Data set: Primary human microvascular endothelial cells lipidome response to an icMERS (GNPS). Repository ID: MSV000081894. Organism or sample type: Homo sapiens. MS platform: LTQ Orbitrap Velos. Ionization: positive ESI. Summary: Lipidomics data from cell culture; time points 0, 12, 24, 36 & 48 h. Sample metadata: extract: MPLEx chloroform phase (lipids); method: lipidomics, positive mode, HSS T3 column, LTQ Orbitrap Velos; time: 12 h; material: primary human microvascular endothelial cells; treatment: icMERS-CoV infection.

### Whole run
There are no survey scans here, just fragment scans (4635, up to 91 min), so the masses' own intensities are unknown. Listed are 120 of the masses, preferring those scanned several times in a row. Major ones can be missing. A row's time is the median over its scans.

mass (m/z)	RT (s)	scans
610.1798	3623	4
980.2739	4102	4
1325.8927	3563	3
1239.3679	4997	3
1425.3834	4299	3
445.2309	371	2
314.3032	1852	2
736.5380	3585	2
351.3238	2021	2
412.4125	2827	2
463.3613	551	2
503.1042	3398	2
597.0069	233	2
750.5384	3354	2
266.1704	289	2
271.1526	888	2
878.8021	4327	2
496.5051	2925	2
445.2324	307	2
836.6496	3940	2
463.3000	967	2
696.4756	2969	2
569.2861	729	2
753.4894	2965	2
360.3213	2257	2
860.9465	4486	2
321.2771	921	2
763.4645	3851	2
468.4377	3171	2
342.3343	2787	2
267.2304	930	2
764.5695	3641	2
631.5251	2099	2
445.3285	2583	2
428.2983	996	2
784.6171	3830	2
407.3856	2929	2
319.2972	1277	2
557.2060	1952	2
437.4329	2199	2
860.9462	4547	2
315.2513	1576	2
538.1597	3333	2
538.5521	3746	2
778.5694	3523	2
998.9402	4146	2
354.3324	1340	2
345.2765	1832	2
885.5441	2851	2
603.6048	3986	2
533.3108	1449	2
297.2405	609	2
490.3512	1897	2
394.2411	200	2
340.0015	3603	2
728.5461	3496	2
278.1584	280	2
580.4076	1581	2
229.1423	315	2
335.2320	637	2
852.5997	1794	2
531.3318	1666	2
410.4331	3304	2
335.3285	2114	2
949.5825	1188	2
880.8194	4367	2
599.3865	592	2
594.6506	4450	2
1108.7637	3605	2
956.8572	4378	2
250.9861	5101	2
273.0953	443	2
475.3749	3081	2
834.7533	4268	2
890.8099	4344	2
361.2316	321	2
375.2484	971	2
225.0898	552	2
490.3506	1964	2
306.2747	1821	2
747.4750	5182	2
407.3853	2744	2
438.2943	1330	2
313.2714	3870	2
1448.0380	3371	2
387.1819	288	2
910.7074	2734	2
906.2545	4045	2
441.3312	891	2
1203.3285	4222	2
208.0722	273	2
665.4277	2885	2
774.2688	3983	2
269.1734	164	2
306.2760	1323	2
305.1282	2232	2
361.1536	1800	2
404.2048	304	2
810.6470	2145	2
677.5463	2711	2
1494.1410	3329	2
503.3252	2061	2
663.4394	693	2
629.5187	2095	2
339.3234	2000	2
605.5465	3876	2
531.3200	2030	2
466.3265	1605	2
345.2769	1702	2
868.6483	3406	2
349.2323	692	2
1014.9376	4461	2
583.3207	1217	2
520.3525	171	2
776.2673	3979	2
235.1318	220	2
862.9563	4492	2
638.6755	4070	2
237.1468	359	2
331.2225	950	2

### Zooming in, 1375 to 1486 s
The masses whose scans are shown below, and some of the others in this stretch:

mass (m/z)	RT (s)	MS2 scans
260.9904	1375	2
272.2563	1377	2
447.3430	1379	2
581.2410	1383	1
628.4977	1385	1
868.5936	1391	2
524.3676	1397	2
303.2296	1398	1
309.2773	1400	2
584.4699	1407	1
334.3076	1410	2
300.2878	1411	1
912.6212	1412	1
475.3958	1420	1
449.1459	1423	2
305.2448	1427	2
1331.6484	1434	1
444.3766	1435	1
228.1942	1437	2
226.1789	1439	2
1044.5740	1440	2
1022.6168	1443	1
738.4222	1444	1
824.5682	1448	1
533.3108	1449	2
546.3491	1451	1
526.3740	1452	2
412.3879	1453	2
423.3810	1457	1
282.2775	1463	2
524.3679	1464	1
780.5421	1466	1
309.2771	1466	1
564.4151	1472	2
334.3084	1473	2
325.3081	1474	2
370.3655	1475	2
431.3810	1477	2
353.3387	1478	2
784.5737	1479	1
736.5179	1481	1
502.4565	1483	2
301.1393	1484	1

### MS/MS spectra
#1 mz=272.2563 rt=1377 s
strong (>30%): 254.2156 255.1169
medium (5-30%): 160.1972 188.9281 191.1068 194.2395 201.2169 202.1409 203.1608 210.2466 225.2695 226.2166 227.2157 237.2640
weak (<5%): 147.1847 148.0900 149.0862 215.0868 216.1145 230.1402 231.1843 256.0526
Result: Best ion formula, uncertain: C16H34NO2+. Much of the strong signal is not assigned to this ion.

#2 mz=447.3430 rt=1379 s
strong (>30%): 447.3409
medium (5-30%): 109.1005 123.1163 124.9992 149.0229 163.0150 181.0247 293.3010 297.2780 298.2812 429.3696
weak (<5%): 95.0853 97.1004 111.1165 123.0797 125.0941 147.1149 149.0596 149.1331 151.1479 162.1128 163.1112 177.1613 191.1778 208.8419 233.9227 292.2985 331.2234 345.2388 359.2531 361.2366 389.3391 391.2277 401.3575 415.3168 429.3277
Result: Mass differences fit CH4O to 415.3168. Small ions: 163.1112 C11H15O+, 151.1479 C11H19+, 123.1163 C9H15+, 123.0797 C8H11O+, 111.1165 C8H15+, 109.1005 C8H13+, 97.1004 C7H13+, 95.0853 C7H11+. Formula: undetermined. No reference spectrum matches.

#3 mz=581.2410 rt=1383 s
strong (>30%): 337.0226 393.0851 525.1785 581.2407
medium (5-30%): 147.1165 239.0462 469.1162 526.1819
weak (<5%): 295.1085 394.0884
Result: Mass differences fit C4H8 to 525.1785. Small ions: 147.1165 C11H15+. Formula: undetermined. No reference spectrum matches.

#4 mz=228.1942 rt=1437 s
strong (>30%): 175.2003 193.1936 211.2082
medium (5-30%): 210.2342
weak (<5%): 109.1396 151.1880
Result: Composition C13H26NO2+; not identified further. A better scan would help confirm this. Much of the strong signal is not assigned to this ion.

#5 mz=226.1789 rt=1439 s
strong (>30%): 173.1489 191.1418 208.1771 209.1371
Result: Composition C13H24NO2+; not identified further. A better scan would help confirm this. Much of the strong signal is not assigned to this ion.

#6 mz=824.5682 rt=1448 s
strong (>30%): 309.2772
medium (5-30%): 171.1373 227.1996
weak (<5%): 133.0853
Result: Best ion formula, uncertain: C42H82NO14+.
Peaks: 133.0853 C6H13O3+ | 171.1373 C10H19O2+ | 227.1996 C14H27O2+ | 309.2772 C20H37O2+
Candidates for C42H78O14 [M+NH4]+, with the chance of each: CCCCCCCCC=CCCCCCCCC(=O)OCCOCCOCCOCCOCCOCCOCCOCCOCCOC(=O)CCCCC(=O)O (in silico) 16% | not listed 84%

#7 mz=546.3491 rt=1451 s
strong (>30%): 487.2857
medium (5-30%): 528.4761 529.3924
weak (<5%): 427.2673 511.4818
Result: Best ion formula, uncertain: C26H54NNaO7P+. Much of the strong signal is not assigned to this ion.

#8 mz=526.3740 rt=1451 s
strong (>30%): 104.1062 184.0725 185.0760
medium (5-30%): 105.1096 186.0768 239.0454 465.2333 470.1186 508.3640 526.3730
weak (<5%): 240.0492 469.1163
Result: Best ion formula, uncertain: C26H55NO7P+. What was isolated is the M+2 isotope of that ion.

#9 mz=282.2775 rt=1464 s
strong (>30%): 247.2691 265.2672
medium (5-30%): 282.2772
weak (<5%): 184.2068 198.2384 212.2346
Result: Composition C18H36NO+; not identified further. A better scan would help confirm this. Much of the strong signal is not assigned to this ion.

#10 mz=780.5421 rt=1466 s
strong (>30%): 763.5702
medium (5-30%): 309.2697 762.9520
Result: Best ion formula, uncertain: C40H78NO13+. A better scan would help confirm this. Much of the strong signal is not assigned to this ion.

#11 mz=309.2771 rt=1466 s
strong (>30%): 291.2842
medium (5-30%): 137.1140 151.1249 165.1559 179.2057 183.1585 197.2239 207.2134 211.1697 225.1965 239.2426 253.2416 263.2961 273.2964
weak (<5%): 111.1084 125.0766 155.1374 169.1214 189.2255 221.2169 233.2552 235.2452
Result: Best ion formula, uncertain: C20H37O2+. Much of the strong signal is not assigned to this ion.

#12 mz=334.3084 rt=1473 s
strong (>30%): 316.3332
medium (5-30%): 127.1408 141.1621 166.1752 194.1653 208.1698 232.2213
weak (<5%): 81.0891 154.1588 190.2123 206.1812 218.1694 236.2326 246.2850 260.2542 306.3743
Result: Best ion formula, uncertain: C22H40NO+. Much of the strong signal is not assigned to this ion.

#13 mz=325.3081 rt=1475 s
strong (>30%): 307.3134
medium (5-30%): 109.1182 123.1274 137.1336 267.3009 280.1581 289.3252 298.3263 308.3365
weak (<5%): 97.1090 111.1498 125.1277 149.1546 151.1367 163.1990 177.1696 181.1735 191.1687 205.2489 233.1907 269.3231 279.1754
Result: Composition C21H41O2+; not identified further. A better scan would help confirm this. Much of the strong signal is not assigned to this ion.

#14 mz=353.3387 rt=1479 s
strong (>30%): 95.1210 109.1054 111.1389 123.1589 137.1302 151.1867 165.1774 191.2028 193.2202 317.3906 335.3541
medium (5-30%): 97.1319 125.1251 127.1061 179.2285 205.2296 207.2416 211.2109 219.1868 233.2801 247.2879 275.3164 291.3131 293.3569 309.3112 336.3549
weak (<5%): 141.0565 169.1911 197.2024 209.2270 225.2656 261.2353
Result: Composition C23H45O2+; not identified further. A better scan would help confirm this. Much of the strong signal is not assigned to this ion.

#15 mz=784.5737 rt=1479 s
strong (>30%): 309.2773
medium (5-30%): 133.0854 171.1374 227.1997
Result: Ion C40H82NO13+, likely [M+NH4]+ of C40H78O13; structure open.
Peaks: 133.0854 C6H13O3+ | 171.1374 C10H19O2+ | 227.1997 C14H27O2+ | 309.2773 C20H37O2+
Candidates for C40H78O13 [M+NH4]+, with the chance of each: CCCCCCCCC=CCCCCCCCC(=O)OCCOCCOCCOCCOCCOCCOCCOCCOCCOCCOCCO (in silico) 18% | not listed 82%

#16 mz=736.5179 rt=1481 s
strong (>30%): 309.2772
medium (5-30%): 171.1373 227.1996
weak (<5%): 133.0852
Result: Ion C38H74NO12+, likely [M+NH4]+ of C38H70O12; structure open.
Peaks: 171.1373 C10H19O2+ | 227.1996 C14H27O2+ | 309.2772 C20H37O2+
Candidates for C38H70O12 [M+NH4]+, with the chance of each: CCCCCCCCC=CCCCCCCCC(=O)OCCOCCOCCOCCOCCOCCOCCOC(=O)CCCCC(=O)O (in silico) 20% | not listed 80%

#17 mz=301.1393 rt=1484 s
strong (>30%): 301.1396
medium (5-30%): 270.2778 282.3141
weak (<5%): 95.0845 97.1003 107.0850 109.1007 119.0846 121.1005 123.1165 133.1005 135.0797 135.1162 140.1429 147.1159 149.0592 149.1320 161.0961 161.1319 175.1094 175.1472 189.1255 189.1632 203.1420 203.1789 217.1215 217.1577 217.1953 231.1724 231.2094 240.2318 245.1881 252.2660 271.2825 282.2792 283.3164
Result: Best ion formula, uncertain: C16H22NaO4+. The call may need more than this one scan.

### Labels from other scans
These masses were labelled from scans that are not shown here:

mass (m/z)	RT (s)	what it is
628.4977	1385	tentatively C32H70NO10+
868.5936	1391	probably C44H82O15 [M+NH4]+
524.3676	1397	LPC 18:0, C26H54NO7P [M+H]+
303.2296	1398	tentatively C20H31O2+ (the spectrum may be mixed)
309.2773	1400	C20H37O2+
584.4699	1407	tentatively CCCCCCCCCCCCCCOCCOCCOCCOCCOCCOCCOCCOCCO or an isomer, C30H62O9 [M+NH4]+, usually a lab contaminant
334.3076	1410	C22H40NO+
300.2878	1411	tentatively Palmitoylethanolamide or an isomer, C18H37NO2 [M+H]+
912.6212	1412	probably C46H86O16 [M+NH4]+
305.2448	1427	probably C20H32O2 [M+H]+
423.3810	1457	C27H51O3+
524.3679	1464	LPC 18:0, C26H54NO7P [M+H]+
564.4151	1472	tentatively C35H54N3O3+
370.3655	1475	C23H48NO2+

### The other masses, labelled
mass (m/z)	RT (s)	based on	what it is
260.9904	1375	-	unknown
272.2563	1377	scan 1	tentatively C16H34NO2+ (the spectrum may be mixed)
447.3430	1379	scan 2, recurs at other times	unknown (perhaps background, or a peak's tail)
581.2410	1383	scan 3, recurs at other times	unknown (perhaps background, or a peak's tail)
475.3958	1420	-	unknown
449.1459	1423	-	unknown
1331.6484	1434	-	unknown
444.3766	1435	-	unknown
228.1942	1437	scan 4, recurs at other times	probably C13H26NO2+ (the spectrum may be mixed) (perhaps background, or a peak's tail)
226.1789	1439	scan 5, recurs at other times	probably C13H24NO2+ (the spectrum may be mixed) (perhaps background, or a peak's tail)
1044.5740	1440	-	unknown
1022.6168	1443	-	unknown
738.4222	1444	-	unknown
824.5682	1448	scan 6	tentatively C42H82NO14+
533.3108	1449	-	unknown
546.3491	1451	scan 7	tentatively C26H54NNaO7P+ (the spectrum may be mixed)
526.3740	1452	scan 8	perhaps an isotope peak of C26H55NO7P+
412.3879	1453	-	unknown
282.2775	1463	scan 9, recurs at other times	probably C18H36NO+ (the spectrum may be mixed) (perhaps background, or a peak's tail)
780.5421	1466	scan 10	tentatively C40H78NO13+ (the spectrum may be mixed)
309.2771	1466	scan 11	tentatively C20H37O2+ (the spectrum may be mixed)
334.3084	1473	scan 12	tentatively C22H40NO+ (the spectrum may be mixed)
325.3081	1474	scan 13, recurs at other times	probably C21H41O2+ (the spectrum may be mixed) (perhaps background, or a peak's tail)
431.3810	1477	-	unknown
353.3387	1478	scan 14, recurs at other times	probably C23H45O2+ (the spectrum may be mixed) (perhaps background, or a peak's tail)
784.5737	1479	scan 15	probably C40H78O13 [M+NH4]+
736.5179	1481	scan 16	probably C38H70O12 [M+NH4]+
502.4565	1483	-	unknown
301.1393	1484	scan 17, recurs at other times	tentatively C16H22NaO4+ (perhaps background, or a peak's tail)